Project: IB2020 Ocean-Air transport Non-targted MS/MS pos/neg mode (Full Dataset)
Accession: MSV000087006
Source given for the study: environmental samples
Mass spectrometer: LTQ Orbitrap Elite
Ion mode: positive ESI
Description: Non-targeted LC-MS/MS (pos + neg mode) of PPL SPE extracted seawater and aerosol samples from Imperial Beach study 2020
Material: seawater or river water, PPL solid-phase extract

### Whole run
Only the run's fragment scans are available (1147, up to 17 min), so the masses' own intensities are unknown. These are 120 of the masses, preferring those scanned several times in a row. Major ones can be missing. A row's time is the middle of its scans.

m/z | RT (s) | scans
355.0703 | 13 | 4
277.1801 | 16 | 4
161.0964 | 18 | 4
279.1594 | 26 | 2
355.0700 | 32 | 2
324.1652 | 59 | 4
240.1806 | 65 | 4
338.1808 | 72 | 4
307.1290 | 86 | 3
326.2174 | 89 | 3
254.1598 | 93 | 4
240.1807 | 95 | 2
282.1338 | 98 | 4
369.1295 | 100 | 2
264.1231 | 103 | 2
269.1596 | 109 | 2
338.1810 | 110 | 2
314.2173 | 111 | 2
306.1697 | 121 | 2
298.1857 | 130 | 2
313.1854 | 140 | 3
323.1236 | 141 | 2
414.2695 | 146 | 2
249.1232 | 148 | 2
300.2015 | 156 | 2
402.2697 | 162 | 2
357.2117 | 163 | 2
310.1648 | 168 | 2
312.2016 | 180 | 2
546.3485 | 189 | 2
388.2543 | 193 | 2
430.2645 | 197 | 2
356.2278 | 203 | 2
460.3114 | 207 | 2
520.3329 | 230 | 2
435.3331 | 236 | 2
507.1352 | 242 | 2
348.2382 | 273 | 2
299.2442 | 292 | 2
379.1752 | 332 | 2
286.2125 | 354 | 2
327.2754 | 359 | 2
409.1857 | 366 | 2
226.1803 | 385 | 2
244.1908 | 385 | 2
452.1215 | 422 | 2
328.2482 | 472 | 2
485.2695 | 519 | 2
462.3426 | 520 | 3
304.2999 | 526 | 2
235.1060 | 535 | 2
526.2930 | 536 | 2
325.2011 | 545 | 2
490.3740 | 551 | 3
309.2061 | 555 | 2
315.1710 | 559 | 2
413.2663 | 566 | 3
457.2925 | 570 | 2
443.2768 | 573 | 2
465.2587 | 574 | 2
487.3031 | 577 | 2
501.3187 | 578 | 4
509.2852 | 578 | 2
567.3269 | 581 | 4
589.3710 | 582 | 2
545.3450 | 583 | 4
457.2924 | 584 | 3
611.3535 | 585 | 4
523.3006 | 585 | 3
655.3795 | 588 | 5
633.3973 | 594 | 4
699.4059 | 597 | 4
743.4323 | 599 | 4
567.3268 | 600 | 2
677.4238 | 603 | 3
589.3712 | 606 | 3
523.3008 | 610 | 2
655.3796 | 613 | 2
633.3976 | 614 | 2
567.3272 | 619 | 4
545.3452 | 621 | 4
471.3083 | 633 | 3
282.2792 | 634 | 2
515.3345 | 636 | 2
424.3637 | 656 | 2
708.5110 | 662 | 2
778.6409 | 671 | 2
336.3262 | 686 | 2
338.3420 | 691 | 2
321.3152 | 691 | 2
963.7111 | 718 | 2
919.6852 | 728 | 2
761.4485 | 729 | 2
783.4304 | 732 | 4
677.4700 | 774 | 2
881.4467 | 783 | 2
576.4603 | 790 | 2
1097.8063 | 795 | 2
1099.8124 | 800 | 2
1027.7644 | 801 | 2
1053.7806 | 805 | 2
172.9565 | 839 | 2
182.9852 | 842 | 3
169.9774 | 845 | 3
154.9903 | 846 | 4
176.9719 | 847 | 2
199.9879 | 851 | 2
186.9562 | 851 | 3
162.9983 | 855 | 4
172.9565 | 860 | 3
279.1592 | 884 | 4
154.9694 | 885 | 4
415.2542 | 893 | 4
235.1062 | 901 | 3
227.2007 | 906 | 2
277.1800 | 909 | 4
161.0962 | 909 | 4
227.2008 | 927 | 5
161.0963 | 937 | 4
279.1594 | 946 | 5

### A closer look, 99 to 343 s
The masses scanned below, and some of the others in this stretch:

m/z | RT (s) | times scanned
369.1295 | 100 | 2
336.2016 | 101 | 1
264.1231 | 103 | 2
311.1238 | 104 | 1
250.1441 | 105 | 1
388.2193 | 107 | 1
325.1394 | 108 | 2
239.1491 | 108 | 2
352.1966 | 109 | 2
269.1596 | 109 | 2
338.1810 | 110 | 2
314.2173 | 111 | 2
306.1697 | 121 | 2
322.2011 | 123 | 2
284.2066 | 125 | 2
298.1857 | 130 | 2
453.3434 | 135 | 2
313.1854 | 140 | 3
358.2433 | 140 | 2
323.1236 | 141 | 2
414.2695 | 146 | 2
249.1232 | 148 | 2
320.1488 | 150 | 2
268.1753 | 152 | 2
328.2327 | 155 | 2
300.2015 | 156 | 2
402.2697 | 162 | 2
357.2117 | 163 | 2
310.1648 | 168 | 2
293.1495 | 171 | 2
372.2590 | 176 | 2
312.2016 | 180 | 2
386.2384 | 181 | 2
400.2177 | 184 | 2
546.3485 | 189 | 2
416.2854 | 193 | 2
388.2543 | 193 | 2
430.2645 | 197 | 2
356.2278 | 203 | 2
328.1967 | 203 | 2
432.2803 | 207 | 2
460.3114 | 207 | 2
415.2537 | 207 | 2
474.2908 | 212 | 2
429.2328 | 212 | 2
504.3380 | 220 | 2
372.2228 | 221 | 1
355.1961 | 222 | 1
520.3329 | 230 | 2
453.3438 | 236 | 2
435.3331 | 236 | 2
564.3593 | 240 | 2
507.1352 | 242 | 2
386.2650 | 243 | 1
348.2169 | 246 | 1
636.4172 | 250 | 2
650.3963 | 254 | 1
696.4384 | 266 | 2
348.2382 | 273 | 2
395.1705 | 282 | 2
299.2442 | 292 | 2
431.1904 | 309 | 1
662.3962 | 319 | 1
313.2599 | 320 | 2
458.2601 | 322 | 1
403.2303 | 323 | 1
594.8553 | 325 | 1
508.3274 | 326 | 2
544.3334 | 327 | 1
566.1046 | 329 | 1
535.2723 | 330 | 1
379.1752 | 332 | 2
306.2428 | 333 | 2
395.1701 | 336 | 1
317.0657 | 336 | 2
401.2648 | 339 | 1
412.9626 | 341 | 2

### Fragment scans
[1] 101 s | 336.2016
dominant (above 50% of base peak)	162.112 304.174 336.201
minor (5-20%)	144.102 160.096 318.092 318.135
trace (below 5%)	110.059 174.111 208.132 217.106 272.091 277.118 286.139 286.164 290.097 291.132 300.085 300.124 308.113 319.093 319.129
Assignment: Likely formula C15H29NO7 ([M+H]+, ion C15H30NO7+). (p = 0.70).
Fragment ions:
144.102 C7H14NO2+
160.096 C7H14NO3+
162.112 C7H16NO3+
304.174 C14H26NO6+ (loss of CH4O)
336.201 C15H30NO7+ (precursor)

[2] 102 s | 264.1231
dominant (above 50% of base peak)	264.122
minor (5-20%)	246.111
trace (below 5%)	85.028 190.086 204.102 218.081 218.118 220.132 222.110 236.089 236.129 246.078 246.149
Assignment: Composition C14H18NO4+; not identified further. This scan alone may not settle the call. (p = 0.98).
Fragment ions:
85.028 C4H5O2+
190.086 C11H12NO2+ (loss of C3H6O2)
218.081 C12H12NO3+ (loss of C2H6O)
220.132 C13H18NO2+ (loss of CO2)
246.111 C14H16NO3+ (loss of H2O)
264.122 C14H18NO4+ (precursor)

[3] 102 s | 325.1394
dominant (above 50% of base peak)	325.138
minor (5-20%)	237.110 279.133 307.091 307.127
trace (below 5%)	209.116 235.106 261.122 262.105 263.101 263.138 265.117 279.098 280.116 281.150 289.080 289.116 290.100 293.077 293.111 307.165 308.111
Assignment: Likely formula C15H20N2O6 ([M+H]+, ion C15H21N2O6+). (p = 0.78).
Fragment ions:
209.116 C12H17O3+
235.106 C12H15N2O3+ (loss of C3H6O3)
237.110 C13H17O4+ (loss of C2H4N2O2)
261.122 C14H17N2O3+ (loss of CH2O2 + H2O)
263.101 C13H15N2O4+ (loss of C2H6O2)
263.138 C14H19N2O3+ (loss of CH2O3)
265.117 C13H17N2O4+ (loss of C2H4O2)
279.133 C14H19N2O4+ (loss of CH2O2)
289.116 C15H17N2O4+ (loss of 2 H2O)
293.111 C14H17N2O5+ (loss of CH4O)
307.127 C15H19N2O5+ (loss of H2O)
308.111 C15H18NO6+ (loss of NH3)
325.138 C15H21N2O6+ (precursor)

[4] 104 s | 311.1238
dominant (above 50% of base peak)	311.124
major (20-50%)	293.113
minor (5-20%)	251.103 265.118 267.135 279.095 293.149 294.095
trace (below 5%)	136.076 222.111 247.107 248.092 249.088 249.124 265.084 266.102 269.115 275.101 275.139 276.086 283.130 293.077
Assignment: Likely formula C14H18N2O6 ([M+H]+, ion C14H19N2O6+). (p = 0.77).
Fragment ions:
136.076 C8H10NO+
222.111 C12H16NO3+ (loss of C2H3NO3)
247.107 C13H15N2O3+ (loss of CH2O2 + H2O)
248.092 C13H14NO4+ (loss of CH5NO2)
265.118 C13H17N2O4+ (loss of CH2O2)
275.101 C14H15N2O4+ (loss of 2 H2O)
276.086 C14H14NO5+ (loss of H2O + NH3)
293.113 C14H17N2O5+ (loss of H2O)
294.095 C14H16NO6+ (loss of NH3)
311.124 C14H19N2O6+ (precursor)

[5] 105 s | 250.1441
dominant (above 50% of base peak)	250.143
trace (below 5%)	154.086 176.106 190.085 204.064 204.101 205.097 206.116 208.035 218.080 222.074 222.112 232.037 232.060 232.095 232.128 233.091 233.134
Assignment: Composition C14H20NO3+; not identified further. This scan alone may not settle the call.

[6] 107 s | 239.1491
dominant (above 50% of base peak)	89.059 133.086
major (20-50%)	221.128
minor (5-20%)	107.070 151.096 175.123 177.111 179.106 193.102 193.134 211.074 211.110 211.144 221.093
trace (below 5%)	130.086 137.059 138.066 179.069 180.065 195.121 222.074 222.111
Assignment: [M+H]+ of C10H22O6, probably pentaethylene glycol, OCCOCCOCCOCCOCCO. (p = 0.75).
Fragment ions:
89.059 C4H9O2+ (*CCOCCO)
107.070 C4H11O3+ (*OCCOCCO)
133.086 C6H13O3+ (*CCOCCOCCO)
151.096 C6H15O4+ (*OCCOCCOCCO)
177.111 C8H17O4+ (*CCOCCOCCOCCO)
Candidates for C10H22O6 [M+H]+, with the chance of each:
pentaethylene glycol, OCCOCCOCCOCCOCCO, p=0.75
not listed, p=0.25

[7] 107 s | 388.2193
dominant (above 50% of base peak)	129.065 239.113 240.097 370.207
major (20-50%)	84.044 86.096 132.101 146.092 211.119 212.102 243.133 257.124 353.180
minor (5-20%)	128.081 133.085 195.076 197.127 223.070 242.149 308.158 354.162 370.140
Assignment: Likely formula C16H29N5O6 ([M+H]+, ion C16H30N5O6+). (p = 0.97).
Fragment ions:
84.044 C4H6NO+
86.096 C5H12N+
128.081 C5H10N3O+
129.065 C5H9N2O2+
132.101 C6H14NO2+
133.085 C6H13O3+
146.092 C5H12N3O2+
195.076 C9H11N2O3+
197.127 C10H17N2O2+
211.119 C9H15N4O2+
212.102 C9H14N3O3+
239.113 C10H15N4O3+
240.097 C10H14N3O4+
242.149 C11H20N3O3+
243.133 C11H19N2O4+
257.124 C10H17N4O4+
353.180 C16H25N4O5+ (loss of H2O + NH3)
370.207 C16H28N5O5+ (loss of H2O)
Candidates for C16H29N5O6 [M+H]+, with the chance of each:
Gln-Gln-Leu, CC(C)CC(NC(=O)C(CCC(N)=O)NC(=O)C(N)CCC(N)=O)C(=O)O, p=0.28
Gln-Gln-Ile, CCC(C)C(NC(=O)C(CCC(N)=O)NC(=O)C(N)CCC(N)=O)C(=O)O, p=0.15
not listed, p=0.57

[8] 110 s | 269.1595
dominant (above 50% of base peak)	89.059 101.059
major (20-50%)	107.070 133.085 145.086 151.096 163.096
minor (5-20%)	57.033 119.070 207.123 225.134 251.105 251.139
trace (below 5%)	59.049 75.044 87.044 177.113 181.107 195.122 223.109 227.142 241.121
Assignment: Ranked ion formulas (unconfirmed): C11H25O7+ 0.79. Top candidate: [M+H]+ of C11H24O7. Assuming C11H25O7+: fragment formulas: 163.096 C7H15O4+, 151.096 C6H15O4+, 145.086 C7H13O3+, 133.085 C6H13O3+, 119.070 C5H11O3+, 107.070 C4H11O3+, 101.059 C5H9O2+, 89.059 C4H9O2+, 87.044 C4H7O2+, 57.033 C3H5O+.

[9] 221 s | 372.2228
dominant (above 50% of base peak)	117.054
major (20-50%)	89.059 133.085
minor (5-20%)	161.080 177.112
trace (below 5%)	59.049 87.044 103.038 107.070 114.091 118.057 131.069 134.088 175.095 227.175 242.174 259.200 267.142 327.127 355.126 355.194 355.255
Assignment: [M+NH4]+ of C15H30O9, probably COC(=O)COCCOCCOCCOCCOCCOCCO. (p = 0.73).
Fragment ions:
89.059 C4H9O2+ (*CCOCCO)
117.054 C5H9O3+
133.085 C6H13O3+ (*CCOCCOCCO)
161.080 C7H13O4+
177.112 C8H17O4+ (*CCOCCOCCOCCO)
Candidates for C15H30O9 [M+NH4]+, with the chance of each:
COC(=O)COCCOCCOCCOCCOCCOCCO, p=0.73
O=C(O)CCOCCOCCOCCOCCOCCOCCO, p=0.05
not listed, p=0.22

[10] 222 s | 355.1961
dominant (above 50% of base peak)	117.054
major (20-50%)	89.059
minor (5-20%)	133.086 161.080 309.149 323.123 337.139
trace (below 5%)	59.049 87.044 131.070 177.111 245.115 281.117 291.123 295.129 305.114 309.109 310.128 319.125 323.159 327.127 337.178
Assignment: Elutes with scan 9, and the two masses fit one molecule, C15H30O9, as [M+NH4]+ there and [M+H]+ here. The ion is then C15H31O9+.
Fragment ions:
59.049 C3H7O+
89.059 C4H9O2+
117.054 C5H9O3+
133.086 C6H13O3+
161.080 C7H13O4+
Candidates for C15H30O9 [M+H]+, with the chance of each:
COC(=O)COCCOCCOCCOCCOCCOCCO, p=0.38
O=C(O)CCOCCOCCOCCOCCOCCOCCO, p=0.13
not listed, p=0.49

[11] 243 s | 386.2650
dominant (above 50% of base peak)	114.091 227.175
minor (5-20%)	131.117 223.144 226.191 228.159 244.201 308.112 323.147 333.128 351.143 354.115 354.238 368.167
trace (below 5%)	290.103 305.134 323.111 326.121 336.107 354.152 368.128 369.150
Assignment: Likely formula C19H35N3O5 ([M+H]+, ion C19H36N3O5+). (p = 0.95). Likely class: Fatty Acyls.
Fragment ions:
114.091 C6H12NO+
131.117 C6H15N2O+
226.191 C12H24N3O+
227.175 C12H23N2O2+
228.159 C12H22NO3+
244.201 C12H26N3O2+
354.238 C18H32N3O4+ (loss of CH4O)

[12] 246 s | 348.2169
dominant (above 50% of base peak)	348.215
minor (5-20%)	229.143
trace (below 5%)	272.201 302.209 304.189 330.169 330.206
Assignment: Composition C20H30NO4+; not identified further. (p = 1.00).
Fragment ions:
229.143 C12H21O4+
330.206 C20H28NO3+ (loss of H2O)
348.215 C20H30NO4+ (precursor)

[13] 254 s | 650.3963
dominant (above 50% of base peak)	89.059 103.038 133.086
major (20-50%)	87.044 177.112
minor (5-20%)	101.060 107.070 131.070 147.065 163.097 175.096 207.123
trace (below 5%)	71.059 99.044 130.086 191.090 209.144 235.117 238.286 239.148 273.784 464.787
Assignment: Likely formula C28H56O15 ([M+NH4]+, ion C28H60NO15+). (p = 0.97).
Fragment ions:
87.044 C4H7O2+
89.059 C4H9O2+
101.060 C5H9O2+
103.038 C4H7O3+
107.070 C4H11O3+
131.070 C6H11O3+
133.086 C6H13O3+
147.065 C6H11O4+
163.097 C7H15O4+
175.096 C8H15O4+
177.112 C8H17O4+
239.148 C10H23O6+
Candidates for C28H56O15 [M+NH4]+, with the chance of each:
CCOC(=O)COCCOCCOCCOCCOCCOCCOCCOCCOCCOCCOCCOCCO (in silico), p=0.06
COC(=O)CCOCCOCCOCCOCCOCCOCCOCCOCCOCCOCCOCCOCCO, p=0.04
not listed, p=0.90

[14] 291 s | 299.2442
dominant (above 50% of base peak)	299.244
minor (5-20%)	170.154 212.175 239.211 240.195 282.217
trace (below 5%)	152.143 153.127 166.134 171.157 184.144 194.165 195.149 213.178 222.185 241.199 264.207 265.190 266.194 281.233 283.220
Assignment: Likely formula C15H30N4O2 ([M+H]+, ion C15H31N4O2+). (p = 0.96).
Fragment ions:
152.143 C10H18N+
153.127 C10H17O+
166.134 C9H16N3+
170.154 C10H20NO+
184.144 C9H18N3O+
194.165 C11H20N3+
195.149 C11H19N2O+
212.175 C11H22N3O+ (loss of C4H9NO)
222.185 C14H24NO+ (loss of CH7N3O)
239.211 C14H27N2O+ (loss of CH4N2O)
240.195 C14H26NO2+ (loss of CH5N3)
264.207 C15H26N3O+ (loss of H2O + NH3)
281.233 C15H29N4O+ (loss of H2O)
282.217 C15H28N3O2+ (loss of NH3)
299.244 C15H31N4O2+ (precursor)

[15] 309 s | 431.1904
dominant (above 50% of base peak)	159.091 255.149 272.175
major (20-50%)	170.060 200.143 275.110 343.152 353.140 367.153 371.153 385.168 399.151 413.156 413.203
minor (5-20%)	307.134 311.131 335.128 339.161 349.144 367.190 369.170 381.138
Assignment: Small ions: 159.091 C10H11N2+. Often a marker: 159.091 (tryptophan immonium); isomers are possible.

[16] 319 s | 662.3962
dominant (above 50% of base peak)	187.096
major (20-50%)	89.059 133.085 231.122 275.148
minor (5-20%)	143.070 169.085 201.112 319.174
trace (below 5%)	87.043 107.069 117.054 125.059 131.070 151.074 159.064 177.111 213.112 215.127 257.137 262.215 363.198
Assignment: Likely formula C29H56O15 ([M+NH4]+, ion C29H60NO15+). (p = 0.92).
Fragment ions:
89.059 C4H9O2+
133.085 C6H13O3+
143.070 C7H11O3+
169.085 C9H13O3+
177.111 C8H17O4+
187.096 C9H15O4+
201.112 C10H17O4+
213.112 C11H17O4+
231.122 C11H19O5+
275.148 C13H23O6+
319.174 C15H27O7+
Candidates for C29H56O15 [M+NH4]+, with the chance of each:
O=C(O)CCCCCC(=O)OCCOCCOCCOCCOCCOCCOCCOCCOCCOCCOCCO (in silico), p=0.06
O=C(CCCCCC(=O)OCCOCCOCCOCCOCCOCCO)OCCOCCOCCOCCOCCO (in silico), p=0.04
not listed, p=0.90

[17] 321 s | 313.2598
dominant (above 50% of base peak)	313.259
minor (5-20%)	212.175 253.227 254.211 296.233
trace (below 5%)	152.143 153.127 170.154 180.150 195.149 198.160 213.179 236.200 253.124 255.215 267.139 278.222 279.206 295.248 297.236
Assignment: Likely formula C16H32N4O2 ([M+H]+, ion C16H33N4O2+). (p = 0.93).
Fragment ions:
152.143 C10H18N+
153.127 C10H17O+
170.154 C10H20NO+
180.150 C10H18N3+
195.149 C11H19N2O+
198.160 C10H20N3O+
212.175 C11H22N3O+
236.200 C15H26NO+ (loss of CH7N3O)
253.227 C15H29N2O+ (loss of CH4N2O)
254.211 C15H28NO2+ (loss of CH5N3)
278.222 C16H28N3O+ (loss of H2O + NH3)
295.248 C16H31N4O+ (loss of H2O)
296.233 C16H30N3O2+ (loss of NH3)
313.259 C16H33N4O2+ (precursor)

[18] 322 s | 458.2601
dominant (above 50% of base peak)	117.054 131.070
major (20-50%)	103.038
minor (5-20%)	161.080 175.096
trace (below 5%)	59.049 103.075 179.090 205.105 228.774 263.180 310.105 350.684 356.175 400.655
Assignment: Likely formula C19H36O11 ([M+NH4]+, ion C19H40NO11+). (p = 0.94).
Fragment ions:
103.038 C4H7O3+
117.054 C5H9O3+
131.070 C6H11O3+
161.080 C7H13O4+
175.096 C8H15O4+
Candidates, with the chance of each:
NOCCOCCOCCOCCOCCOCCOCCOCCOCCC(=O)O as [M+H]+, p=0.11
COC(=O)CCOCCOCCOCCOCCOCCOCCOCC(=O)OC as [M+NH4]+, p=0.04
not listed, p=0.85

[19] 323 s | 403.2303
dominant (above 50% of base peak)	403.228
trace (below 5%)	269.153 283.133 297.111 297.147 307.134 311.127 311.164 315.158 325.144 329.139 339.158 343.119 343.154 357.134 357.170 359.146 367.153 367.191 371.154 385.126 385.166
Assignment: Ion formula probably C18H36NaO8+. This scan alone may not settle the call.

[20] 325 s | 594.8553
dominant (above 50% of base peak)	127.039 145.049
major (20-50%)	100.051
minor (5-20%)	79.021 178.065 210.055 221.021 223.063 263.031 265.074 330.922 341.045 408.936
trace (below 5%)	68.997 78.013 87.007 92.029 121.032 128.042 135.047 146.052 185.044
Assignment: Small ions: 145.049 C6H9O4+, 127.039 C6H7O3+.

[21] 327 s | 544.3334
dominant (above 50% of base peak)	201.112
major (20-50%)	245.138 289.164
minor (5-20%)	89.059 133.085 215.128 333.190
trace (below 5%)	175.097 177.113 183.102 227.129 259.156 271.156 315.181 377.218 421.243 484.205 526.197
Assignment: Tentatively O=C(CCCCCCC(=O)OCCOCCOCCOCCO)OCCOCCOCCOCCO (C24H46O12, [M+NH4]+). (p = 0.60).
Fragment ions:
89.059 C4H9O2+
133.085 C6H13O3+
201.112 C10H17O4+
215.128 C11H19O4+
245.138 C12H21O5+
289.164 C14H25O6+
Candidates for C24H46O12 [M+NH4]+, with the chance of each:
O=C(CCCCCCC(=O)OCCOCCOCCOCCO)OCCOCCOCCOCCO, p=0.60
not listed, p=0.40

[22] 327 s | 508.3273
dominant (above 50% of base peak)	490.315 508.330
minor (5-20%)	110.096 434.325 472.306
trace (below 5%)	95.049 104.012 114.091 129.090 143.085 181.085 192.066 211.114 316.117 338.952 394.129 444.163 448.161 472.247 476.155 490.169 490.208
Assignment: Precursor loses H2O to 490.315, C2H2O3 to 434.325. Ranked ion formulas (unconfirmed): C28H46NO7+ 0.90. Assuming C28H46NO7+: peaks explained: 490.315 C28H44NO6+, 434.325 C26H44NO4+, 110.096 C7H12N+.

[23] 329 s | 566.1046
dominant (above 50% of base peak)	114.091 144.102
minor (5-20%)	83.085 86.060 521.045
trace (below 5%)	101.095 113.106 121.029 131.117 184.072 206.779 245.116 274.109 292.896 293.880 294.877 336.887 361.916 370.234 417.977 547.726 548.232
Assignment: Small ions: 144.102 C7H14NO2+, 114.091 C6H12NO+, 86.060 C4H8NO+, 83.085 C6H11+.

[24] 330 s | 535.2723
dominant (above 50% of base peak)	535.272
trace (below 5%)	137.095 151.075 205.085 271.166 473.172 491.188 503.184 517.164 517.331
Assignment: Composition C23H44NaO12+; not identified further. Another ion of the same compound would help confirm this.

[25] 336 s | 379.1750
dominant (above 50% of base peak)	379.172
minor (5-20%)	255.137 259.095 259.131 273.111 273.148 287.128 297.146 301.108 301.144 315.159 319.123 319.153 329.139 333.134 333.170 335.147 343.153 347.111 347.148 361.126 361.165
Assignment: Likely formula C20H26O7 ([M+H]+, ion C20H27O7+).

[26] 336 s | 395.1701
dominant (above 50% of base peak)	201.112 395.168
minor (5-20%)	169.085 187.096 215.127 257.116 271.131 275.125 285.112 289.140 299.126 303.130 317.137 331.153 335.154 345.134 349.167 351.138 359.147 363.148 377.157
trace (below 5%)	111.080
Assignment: Likely formula C20H26O8 ([M+H]+, ion C20H27O8+). (p = 0.90).
Fragment ions:
111.080 C7H11O+
169.085 C9H13O3+
187.096 C9H15O4+
201.112 C10H17O4+
215.127 C11H19O4+
257.116 C16H17O3+
271.131 C17H19O3+
285.112 C17H17O4+
299.126 C18H19O4+
317.137 C18H21O5+ (loss of C2H6O3)
331.153 C19H23O5+ (loss of CH2O2 + H2O)
359.147 C20H23O6+ (loss of 2 H2O)
377.157 C20H25O7+ (loss of H2O)
395.168 C20H27O8+ (precursor)

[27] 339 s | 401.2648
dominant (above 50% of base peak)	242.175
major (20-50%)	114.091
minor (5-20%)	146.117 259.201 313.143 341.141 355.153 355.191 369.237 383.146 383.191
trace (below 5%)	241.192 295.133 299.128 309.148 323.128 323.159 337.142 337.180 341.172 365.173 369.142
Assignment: Likely formula C20H36N2O6 ([M+H]+, ion C20H37N2O6+). (p = 0.96).
Fragment ions:
114.091 C6H12NO+
146.117 C7H16NO2+
242.175 C13H24NO3+
259.201 C13H27N2O3+
369.237 C19H33N2O5+ (loss of CH4O)

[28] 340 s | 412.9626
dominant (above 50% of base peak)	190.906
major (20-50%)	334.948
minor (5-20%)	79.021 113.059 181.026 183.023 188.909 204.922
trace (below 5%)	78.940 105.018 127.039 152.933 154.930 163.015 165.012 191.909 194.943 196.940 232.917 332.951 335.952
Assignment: Reads as inorganic or metal-containing ion. (p = 0.80)

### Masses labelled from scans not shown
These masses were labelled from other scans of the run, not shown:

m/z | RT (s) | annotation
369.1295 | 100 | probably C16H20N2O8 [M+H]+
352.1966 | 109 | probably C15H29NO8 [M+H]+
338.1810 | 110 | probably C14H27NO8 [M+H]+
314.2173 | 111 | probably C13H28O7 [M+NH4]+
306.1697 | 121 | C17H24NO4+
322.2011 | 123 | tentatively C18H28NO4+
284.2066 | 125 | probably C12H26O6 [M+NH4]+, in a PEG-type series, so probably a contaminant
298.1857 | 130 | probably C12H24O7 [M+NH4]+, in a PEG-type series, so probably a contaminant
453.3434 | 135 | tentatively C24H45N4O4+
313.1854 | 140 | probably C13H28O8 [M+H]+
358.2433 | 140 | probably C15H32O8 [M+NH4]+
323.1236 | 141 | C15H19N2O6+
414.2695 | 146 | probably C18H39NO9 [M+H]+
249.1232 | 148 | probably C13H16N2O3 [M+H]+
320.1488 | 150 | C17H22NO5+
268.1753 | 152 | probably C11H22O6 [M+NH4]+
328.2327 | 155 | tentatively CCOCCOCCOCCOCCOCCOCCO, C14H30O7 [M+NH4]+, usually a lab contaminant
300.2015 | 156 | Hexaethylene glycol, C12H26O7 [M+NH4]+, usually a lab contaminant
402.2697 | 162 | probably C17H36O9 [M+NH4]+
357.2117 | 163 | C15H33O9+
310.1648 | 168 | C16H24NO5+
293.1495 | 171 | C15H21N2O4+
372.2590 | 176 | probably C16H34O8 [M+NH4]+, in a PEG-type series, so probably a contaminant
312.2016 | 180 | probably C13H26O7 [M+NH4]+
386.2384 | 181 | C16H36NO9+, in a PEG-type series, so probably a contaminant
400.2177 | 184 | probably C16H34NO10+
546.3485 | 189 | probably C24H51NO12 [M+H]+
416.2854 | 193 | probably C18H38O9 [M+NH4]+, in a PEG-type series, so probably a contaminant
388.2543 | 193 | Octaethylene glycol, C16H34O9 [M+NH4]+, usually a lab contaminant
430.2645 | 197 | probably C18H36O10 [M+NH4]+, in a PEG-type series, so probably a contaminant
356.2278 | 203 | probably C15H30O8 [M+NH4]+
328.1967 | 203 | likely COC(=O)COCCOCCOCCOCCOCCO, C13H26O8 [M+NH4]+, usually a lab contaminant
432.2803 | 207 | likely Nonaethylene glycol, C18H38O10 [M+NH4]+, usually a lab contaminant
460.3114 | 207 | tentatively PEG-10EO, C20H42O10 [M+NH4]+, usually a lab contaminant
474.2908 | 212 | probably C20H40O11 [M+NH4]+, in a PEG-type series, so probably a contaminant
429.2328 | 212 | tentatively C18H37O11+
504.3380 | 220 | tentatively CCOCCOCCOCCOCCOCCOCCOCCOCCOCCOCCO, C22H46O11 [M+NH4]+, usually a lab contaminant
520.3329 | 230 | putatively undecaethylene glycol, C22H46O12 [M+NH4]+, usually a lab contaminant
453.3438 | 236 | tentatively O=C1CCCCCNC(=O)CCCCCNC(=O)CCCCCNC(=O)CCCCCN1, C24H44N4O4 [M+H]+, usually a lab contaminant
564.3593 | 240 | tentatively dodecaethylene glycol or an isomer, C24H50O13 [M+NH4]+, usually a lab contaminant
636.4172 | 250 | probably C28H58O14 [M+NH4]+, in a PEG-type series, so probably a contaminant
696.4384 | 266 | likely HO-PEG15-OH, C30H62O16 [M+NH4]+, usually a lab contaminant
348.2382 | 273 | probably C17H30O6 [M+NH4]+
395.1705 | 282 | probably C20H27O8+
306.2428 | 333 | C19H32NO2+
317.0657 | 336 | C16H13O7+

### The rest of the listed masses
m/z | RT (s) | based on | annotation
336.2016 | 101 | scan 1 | probably C15H29NO7 [M+H]+
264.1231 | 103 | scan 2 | probably C14H18NO4+
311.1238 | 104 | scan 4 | probably C14H18N2O6 [M+H]+
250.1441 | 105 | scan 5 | probably C14H20NO3+
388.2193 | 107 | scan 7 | probably C16H29N5O6 [M+H]+
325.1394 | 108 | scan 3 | probably C15H20N2O6 [M+H]+
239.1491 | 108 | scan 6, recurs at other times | likely pentaethylene glycol, C10H22O6 [M+H]+, usually a lab contaminant (perhaps background, or a peak's tail)
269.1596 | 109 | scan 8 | no label
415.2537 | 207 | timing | probably [M+H]+ of the molecule that gives 432.2803 (likely Nonaethylene glycol), usually a lab contaminant
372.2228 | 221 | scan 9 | likely COC(=O)COCCOCCOCCOCCOCCOCCO, C15H30O9 [M+NH4]+, usually a lab contaminant
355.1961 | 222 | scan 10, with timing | probably [M+H]+ of the molecule that gives 372.2228 (likely COC(=O)COCCOCCOCCOCCOCCOCCO), usually a lab contaminant
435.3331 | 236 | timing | probably [M+H-H2O]+ of the molecule that gives 453.3438 (tentatively O=C1CCCCCNC(=O)CCCCCNC(=O)CCCCCNC(=O)CCCCCN1), usually a lab contaminant
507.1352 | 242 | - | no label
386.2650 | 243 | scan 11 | probably C19H35N3O5 [M+H]+
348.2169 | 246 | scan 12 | C20H30NO4+
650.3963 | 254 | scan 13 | probably C28H56O15 [M+NH4]+
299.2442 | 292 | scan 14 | probably C15H30N4O2 [M+H]+
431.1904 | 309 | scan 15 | no label
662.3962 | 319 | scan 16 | probably C29H56O15 [M+NH4]+
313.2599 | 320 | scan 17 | probably C16H32N4O2 [M+H]+
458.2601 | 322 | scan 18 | probably C19H36O11 [M+NH4]+
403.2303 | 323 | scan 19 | tentatively C18H36NaO8+
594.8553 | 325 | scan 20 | no label
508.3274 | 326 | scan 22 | no label
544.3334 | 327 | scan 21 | tentatively O=C(CCCCCCC(=O)OCCOCCOCCOCCO)OCCOCCOCCOCCO, C24H46O12 [M+NH4]+, usually a lab contaminant
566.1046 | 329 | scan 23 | no label
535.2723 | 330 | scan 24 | probably C23H44NaO12+
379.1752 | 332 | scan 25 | probably C20H26O7 [M+H]+
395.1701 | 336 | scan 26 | probably C20H26O8 [M+H]+
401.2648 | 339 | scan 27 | probably C20H36N2O6 [M+H]+
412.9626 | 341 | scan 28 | probably an inorganic or metal-containing ion

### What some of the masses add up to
- At 207 s, 2 masses probably come from one molecule, likely Nonaethylene glycol (C18H38O10), usually a lab contaminant: 432.2803 [M+NH4]+ and 415.2537 [M+H]+.
- At 221 s, 2 masses probably come from one molecule, likely COC(=O)COCCOCCOCCOCCOCCOCCO (C15H30O9), usually a lab contaminant: 372.2228 [M+NH4]+ and 355.1961 [M+H]+.
- At 236 s, 2 masses probably come from one molecule, tentatively O=C1CCCCCNC(=O)CCCCCNC(=O)CCCCCNC(=O)CCCCCN1 (C24H44N4O4), usually a lab contaminant: 453.3438 [M+H]+ and 435.3331 [M+H-H2O]+.